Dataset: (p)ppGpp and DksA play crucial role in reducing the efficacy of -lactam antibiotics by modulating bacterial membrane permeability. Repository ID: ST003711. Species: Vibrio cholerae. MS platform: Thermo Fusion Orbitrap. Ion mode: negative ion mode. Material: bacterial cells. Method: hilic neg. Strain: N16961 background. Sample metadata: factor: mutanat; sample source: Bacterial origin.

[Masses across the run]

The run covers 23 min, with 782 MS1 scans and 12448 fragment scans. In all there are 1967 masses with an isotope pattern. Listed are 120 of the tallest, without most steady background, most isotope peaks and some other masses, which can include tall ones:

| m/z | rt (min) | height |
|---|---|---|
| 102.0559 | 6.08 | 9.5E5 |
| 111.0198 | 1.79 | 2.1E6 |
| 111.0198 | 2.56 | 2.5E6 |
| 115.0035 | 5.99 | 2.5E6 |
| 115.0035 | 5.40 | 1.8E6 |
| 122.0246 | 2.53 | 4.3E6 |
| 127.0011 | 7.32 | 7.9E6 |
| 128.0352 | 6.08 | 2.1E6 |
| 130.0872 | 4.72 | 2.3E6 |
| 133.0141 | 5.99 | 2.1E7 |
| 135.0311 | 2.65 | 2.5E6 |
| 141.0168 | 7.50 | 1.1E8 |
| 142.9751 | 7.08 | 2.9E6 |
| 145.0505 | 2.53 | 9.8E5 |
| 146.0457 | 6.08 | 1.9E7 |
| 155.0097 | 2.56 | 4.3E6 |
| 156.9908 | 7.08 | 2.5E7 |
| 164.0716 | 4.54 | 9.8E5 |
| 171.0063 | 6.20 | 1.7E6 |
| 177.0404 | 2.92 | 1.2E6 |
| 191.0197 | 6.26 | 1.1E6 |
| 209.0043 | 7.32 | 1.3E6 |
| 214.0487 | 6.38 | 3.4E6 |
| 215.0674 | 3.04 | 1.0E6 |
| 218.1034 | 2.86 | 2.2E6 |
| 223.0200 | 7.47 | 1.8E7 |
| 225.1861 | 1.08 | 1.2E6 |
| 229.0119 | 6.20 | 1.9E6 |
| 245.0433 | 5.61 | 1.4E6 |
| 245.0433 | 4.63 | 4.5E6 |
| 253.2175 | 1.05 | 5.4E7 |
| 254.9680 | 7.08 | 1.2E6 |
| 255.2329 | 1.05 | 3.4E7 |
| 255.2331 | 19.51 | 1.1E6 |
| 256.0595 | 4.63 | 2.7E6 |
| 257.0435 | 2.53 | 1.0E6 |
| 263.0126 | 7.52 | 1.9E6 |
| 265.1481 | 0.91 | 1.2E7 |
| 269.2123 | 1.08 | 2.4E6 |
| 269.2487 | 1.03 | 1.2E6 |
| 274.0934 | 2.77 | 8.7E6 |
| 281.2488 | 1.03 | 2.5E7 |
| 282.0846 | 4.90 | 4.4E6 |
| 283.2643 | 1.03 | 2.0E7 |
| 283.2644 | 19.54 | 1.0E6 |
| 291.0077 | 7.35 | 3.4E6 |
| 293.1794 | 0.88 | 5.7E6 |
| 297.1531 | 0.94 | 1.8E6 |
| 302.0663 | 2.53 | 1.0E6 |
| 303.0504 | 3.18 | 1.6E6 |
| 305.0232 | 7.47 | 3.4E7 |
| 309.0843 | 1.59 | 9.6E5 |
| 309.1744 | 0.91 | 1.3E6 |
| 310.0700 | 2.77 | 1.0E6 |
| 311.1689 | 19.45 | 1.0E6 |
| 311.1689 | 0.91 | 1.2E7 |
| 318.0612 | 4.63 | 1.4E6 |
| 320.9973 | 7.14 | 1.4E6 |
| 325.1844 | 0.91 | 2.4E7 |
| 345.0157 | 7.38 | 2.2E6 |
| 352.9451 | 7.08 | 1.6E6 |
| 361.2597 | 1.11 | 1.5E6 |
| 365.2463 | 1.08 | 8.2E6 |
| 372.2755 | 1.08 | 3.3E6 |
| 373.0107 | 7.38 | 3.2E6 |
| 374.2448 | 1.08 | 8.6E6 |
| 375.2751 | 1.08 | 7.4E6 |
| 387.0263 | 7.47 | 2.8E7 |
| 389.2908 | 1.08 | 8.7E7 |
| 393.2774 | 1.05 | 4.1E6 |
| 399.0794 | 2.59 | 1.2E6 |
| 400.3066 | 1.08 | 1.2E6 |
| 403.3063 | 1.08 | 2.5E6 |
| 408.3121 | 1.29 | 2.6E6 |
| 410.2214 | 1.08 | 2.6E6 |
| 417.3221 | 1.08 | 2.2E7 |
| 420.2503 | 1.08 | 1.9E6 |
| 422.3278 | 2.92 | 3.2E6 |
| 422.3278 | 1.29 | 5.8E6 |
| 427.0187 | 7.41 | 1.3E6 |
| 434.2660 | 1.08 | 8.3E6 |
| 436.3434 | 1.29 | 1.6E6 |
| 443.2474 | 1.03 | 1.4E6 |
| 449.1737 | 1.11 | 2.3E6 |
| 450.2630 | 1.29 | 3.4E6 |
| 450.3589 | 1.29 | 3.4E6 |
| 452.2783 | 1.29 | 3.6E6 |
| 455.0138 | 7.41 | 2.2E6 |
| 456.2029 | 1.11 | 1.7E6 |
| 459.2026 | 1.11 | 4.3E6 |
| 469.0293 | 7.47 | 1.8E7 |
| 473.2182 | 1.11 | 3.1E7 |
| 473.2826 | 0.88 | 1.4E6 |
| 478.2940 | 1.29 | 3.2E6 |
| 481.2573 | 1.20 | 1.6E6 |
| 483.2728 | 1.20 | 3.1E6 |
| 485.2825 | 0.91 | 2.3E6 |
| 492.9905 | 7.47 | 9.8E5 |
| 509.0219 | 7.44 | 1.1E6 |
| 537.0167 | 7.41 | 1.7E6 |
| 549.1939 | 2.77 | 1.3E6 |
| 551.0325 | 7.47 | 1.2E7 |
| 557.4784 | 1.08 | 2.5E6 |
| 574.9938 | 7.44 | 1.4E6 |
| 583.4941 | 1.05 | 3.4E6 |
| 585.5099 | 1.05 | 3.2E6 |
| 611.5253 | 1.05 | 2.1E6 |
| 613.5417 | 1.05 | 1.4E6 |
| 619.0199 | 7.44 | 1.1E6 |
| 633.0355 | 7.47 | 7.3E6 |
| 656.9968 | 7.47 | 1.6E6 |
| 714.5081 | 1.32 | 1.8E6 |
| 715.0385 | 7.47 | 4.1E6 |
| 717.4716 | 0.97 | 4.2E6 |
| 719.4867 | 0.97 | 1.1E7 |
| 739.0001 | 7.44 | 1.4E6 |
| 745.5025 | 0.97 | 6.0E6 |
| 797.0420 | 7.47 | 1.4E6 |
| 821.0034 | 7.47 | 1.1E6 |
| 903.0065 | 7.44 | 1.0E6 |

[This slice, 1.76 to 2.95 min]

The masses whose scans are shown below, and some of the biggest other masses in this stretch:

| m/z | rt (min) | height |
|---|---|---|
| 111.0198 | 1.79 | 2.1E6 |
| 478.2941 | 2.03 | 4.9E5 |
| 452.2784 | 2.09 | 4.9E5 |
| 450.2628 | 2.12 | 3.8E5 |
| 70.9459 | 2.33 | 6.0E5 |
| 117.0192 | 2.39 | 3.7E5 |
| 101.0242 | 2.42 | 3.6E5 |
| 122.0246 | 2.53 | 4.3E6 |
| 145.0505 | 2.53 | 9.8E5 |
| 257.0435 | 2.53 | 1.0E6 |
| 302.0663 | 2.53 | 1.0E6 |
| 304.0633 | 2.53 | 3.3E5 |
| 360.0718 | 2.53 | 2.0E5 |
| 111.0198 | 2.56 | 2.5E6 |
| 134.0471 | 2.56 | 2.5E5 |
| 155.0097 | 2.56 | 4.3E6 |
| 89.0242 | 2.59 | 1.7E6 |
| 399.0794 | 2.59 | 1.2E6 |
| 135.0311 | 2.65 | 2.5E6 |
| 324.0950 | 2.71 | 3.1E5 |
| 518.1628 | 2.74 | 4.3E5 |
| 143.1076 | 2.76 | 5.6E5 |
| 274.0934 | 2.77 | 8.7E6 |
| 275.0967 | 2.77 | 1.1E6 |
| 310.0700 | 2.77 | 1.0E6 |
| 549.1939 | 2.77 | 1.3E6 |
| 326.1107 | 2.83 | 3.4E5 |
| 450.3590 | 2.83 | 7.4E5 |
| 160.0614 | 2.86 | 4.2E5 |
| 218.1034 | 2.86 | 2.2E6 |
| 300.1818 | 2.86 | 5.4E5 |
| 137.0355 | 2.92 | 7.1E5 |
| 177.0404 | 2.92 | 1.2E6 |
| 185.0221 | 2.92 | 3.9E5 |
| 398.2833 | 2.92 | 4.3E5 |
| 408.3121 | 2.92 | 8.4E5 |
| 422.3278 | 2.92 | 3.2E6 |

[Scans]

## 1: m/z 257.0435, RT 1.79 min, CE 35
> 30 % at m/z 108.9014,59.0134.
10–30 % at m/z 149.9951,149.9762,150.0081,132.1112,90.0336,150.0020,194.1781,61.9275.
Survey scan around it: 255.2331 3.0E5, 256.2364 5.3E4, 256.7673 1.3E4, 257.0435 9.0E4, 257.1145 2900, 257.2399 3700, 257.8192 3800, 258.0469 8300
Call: Reads as inorganic or metal-containing ion. A better scan would help confirm this.

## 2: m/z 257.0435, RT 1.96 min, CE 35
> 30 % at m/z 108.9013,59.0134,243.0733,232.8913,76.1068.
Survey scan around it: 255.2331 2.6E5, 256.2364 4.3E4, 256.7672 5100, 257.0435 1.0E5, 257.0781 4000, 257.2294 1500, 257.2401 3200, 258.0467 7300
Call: Reads as inorganic or metal-containing ion. A better scan would help confirm this.

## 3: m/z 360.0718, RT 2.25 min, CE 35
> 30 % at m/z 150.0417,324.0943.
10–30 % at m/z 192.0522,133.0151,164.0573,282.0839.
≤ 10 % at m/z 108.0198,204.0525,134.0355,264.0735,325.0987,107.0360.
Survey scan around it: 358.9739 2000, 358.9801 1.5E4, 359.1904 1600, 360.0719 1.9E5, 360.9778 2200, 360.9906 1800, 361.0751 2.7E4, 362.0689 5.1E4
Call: Likely formula C12H15N5O6 ([M+Cl]-, ion C12H15ClN5O6-). Likely class: Purine nucleosides.
Peaks:
108.0198: C4H2N3O-
134.0355: C6H4N3O-
150.0417: C5H4N5O-
164.0573: C6H6N5O- (loss of C6H9ClO5)
192.0522: C7H6N5O2- (loss of C5H9ClO4)
204.0525: C8H6N5O2- (loss of C4H9ClO4)
264.0735: C10H10N5O4- (loss of C2H5ClO2)
282.0839: C10H12N5O5- (loss of C2H3ClO)
324.0943: C12H14N5O6- (loss of HCl)
Structure candidates for C12H15N5O6 [M+Cl]-, most likely first:
CC(=O)OCC1OC(n2cnc3c(=O)[nH]c(N)nc32)C(O)C1O, p=18%
CC(=O)Nc1nc2c(ncn2C2OC(CO)C(O)C2O)c(=O)[nH]1, p=6%
not listed, p=76%

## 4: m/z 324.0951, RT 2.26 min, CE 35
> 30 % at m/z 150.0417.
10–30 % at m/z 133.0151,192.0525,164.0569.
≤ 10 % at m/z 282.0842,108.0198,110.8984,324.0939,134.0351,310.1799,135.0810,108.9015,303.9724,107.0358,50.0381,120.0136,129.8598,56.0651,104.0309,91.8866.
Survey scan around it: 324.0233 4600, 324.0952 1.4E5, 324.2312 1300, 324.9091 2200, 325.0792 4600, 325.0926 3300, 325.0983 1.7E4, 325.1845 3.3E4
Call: Composition C12H14N5O6-; not identified further. Likely class: Purine nucleosides.
Peaks:
108.0198: C4H2N3O-
134.0351: C6H4N3O- (loss of C6H10N2O5)
135.0810: C9H11O- (loss of C3H3N5O5)
150.0417: C5H4N5O- (loss of C7H10O5)
164.0569: C6H6N5O- (loss of C6H8O5)
192.0525: C7H6N5O2- (loss of C5H8O4)
282.0842: C10H12N5O5- (loss of C2H2O)
324.0939: C12H14N5O6- (precursor)

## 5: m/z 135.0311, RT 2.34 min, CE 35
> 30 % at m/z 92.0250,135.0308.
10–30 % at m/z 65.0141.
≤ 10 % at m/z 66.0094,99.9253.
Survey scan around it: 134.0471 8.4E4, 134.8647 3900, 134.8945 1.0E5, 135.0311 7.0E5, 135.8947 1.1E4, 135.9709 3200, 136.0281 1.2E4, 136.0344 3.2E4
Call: Composition C5H3N4O-; not identified further. Likely class: Imidazopyrimidines.
Peaks:
65.0141: C3HN2- (loss of C2H2N2O)
92.0250: C4H2N3- (loss of HNCO)
135.0308: C5H3N4O- (precursor)

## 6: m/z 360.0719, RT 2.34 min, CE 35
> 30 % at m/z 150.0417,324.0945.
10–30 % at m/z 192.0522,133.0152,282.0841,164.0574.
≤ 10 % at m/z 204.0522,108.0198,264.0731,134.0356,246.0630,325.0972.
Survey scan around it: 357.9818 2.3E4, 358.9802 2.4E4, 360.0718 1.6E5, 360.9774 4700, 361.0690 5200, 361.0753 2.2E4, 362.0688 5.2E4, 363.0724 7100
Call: Likely formula C12H15N5O6 ([M+Cl]-, ion C12H15ClN5O6-). Likely class: Purine nucleosides.
Peaks:
108.0198: C4H2N3O-
150.0417: C5H4N5O-
164.0574: C6H6N5O- (loss of C6H9ClO5)
192.0522: C7H6N5O2- (loss of C5H9ClO4)
204.0522: C8H6N5O2- (loss of C4H9ClO4)
264.0731: C10H10N5O4- (loss of C2H5ClO2)
282.0841: C10H12N5O5- (loss of C2H3ClO)
324.0945: C12H14N5O6- (loss of HCl)
Structure candidates for C12H15N5O6 [M+Cl]-, most likely first:
CC(=O)OCC1OC(n2cnc3c(=O)[nH]c(N)nc32)C(O)C1O, p=18%
CC(=O)Nc1nc2c(ncn2C2OC(CO)C(O)C2O)c(=O)[nH]1, p=6%
not listed, p=76%

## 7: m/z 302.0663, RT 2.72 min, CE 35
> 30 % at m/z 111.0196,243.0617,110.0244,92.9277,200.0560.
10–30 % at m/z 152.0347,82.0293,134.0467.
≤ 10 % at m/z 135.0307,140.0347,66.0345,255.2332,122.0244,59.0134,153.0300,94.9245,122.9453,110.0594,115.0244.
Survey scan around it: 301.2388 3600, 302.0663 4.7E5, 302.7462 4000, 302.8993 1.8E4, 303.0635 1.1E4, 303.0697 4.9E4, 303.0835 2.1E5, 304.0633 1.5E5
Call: [M+Cl]- of C10H13N5O4; best candidate, uncertain: Adenosine, Nc1ncnc2c1ncn2C1OC(CO)C(O)C1O. A better scan would help confirm this.
Peaks:
59.0134: C2H3O2-
66.0345: C4H4N-
82.0293: C4H4NO-
110.0244: C5H4NO2- (loss of C5H9ClN4O2)
111.0196: C4H3N2O2- (loss of C6H10ClN3O2)
134.0467: C5H4N5- (loss of C5H9ClO4)
135.0307: C5H3N4O- (loss of C5H10ClNO3)
153.0300: C6H5N2O3- (loss of C4H8ClN3O)
Structure candidates for C10H13N5O4 [M+Cl]-, most likely first:
Adenosine, Nc1ncnc2c1ncn2C1OC(CO)C(O)C1O, p=51%
Nc1nncc2c1ncn2C1OC(CO)C(O)C1O, p=3%
not listed, p=46%

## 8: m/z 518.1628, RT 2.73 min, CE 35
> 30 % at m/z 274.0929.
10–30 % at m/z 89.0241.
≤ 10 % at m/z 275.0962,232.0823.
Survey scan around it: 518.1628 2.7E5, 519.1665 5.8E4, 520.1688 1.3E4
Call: Candidate ion formulas, none certain: C20H28N3O13-, score 0.54. The first would be C20H29N3O13 as [M-H]-. Assuming C20H28N3O13-: assigned product ions: 274.0929 C11H16NO7-, 89.0241 C3H5O3-.

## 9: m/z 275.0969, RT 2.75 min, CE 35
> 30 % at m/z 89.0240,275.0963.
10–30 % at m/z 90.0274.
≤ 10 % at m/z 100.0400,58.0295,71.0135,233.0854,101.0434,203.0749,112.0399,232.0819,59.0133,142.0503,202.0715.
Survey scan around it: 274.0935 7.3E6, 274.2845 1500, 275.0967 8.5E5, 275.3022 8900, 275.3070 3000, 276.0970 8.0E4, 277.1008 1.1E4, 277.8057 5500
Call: Likely formula C11H17NO7 ([M-H]-, ion C11H16NO7-). What was isolated is the M+1 isotope of that ion.

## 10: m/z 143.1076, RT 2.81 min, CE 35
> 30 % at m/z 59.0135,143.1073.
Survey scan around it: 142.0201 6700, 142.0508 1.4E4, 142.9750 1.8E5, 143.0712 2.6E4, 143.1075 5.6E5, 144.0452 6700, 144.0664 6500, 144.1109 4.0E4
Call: Likely formula C8H16O2 ([M-H]-, ion C8H15O2-).
Peaks:
59.0135: C2H3O2- (loss of C6H12)
143.1073: C8H15O2- (precursor)
Structure candidates for C8H16O2 [M-H]-, most likely first:
Hexyl acetate, CCCCCCOC(C)=O, p=25%
not listed, p=75%

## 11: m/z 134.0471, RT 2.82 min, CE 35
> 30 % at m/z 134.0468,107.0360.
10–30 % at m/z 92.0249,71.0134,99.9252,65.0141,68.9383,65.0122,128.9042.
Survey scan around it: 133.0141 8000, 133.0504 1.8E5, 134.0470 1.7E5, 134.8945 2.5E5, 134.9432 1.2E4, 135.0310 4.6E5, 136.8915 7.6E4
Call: Elutes with scan 7, whose fragments include this mass, so it may be a piece broken off in the ion source. From this scan alone: Composition C5H4N5-; not identified further. A better scan would help confirm this.
Peaks:
65.0141: C3HN2- (loss of C2H3N3)
92.0249: C4H2N3- (loss of CH2N2)
107.0360: C4H3N4- (loss of HCN)
134.0468: C5H4N5- (precursor)

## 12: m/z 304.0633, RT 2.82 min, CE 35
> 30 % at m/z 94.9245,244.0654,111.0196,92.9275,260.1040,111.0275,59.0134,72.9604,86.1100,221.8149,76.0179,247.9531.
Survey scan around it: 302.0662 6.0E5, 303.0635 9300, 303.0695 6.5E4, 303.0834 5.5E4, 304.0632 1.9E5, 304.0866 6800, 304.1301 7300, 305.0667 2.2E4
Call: Tentative composition C10H13ClN5O4-. What was isolated is the M+2 isotope of that ion.

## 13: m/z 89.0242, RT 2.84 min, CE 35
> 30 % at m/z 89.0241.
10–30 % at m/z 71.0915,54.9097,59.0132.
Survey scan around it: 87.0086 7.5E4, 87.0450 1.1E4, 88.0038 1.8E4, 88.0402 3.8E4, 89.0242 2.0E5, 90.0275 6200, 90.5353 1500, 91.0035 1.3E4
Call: Composition C3H5O3-; not identified further. A better scan would help confirm this.

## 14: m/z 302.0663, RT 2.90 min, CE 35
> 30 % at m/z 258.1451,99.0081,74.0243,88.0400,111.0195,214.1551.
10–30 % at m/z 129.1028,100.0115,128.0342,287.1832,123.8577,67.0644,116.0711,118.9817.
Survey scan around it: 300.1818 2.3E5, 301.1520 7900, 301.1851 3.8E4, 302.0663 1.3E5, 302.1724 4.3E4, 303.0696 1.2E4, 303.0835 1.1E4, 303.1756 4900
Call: Tentative composition C10H13ClN5O4-. A better scan would help confirm this.

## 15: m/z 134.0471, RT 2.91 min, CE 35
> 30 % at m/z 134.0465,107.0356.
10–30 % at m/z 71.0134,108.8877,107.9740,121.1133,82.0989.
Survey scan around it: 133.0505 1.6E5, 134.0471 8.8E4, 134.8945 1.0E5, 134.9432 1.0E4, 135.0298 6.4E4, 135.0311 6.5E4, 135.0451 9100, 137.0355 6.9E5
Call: Appears at about the same time as scan 7, whose fragments include this mass, so it may be a piece formed before the scan. Without that clue: Tentative composition C5H4N5-. May be an in-source fragment.

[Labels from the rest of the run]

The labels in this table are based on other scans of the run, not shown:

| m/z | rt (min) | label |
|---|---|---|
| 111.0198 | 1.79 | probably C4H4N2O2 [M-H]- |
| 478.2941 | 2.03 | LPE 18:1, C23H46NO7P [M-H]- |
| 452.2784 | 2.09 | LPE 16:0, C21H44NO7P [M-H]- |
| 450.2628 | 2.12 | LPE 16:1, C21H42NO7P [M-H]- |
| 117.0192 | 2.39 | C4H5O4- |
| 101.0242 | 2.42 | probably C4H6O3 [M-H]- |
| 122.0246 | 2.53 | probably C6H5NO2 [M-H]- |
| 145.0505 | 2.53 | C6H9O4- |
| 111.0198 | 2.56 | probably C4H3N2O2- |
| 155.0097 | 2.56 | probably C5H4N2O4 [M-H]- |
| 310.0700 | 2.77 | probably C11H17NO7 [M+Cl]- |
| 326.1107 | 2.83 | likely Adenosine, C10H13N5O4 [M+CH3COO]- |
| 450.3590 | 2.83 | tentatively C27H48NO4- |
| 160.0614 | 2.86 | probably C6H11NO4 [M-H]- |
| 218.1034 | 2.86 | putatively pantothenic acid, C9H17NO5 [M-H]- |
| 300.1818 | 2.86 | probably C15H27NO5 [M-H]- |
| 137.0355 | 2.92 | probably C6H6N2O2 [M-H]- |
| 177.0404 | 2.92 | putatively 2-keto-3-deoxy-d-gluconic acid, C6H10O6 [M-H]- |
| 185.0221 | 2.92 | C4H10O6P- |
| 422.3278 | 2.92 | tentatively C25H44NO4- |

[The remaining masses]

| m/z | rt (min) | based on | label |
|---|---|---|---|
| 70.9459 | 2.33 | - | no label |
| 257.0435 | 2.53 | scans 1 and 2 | probably an inorganic or metal-containing ion |
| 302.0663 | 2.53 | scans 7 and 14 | tentatively Adenosine, C10H13N5O4 [M+Cl]- |
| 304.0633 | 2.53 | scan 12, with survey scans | probably an isotope peak of 302.0663 |
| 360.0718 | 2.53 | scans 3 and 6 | probably C12H15N5O6 [M+Cl]- |
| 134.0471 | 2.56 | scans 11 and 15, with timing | C5H4N5-, probably an in-source fragment of the molecule that gives 302.0663 (tentatively Adenosine) |
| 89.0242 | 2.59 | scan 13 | probably C3H5O3- |
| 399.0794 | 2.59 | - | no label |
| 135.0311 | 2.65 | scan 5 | C5H3N4O- |
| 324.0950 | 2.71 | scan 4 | C12H14N5O6- |
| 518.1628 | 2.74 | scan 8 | no label |
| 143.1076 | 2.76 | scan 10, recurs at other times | probably C8H16O2 [M-H]- (perhaps background, or a peak's tail) |
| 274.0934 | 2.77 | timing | probably [M-H]- of the molecule that gives 310.0700 (C11H17NO7) |
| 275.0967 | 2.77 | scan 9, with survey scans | probably an isotope peak of 274.0934 |
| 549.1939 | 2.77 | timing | probably [2M-H]- of the molecule that gives 310.0700 (C11H17NO7) |
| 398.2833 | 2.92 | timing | probably [M+Cl]- of the molecule that gives 422.3278 (tentatively C23H41NO2) |
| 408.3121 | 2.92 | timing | probably [M+HCOO]- of the molecule that gives 422.3278 (tentatively C23H41NO2) |

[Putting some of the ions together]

- At 2.53 min, 2 masses probably come from one molecule, tentatively Adenosine (C10H13N5O4): 302.0663 [M+Cl]- and 134.0471 fragment.
- At 2.77 min, 3 masses probably come from one molecule, C11H17NO7: 310.0700 [M+Cl]-, 274.0934 [M-H]- and 549.1939 [2M-H]-.
- At 2.92 min, 3 masses probably come from one molecule, C23H41NO2: 422.3278 [M+CH3COO]-, 408.3121 [M+HCOO]- and 398.2833 [M+Cl]-.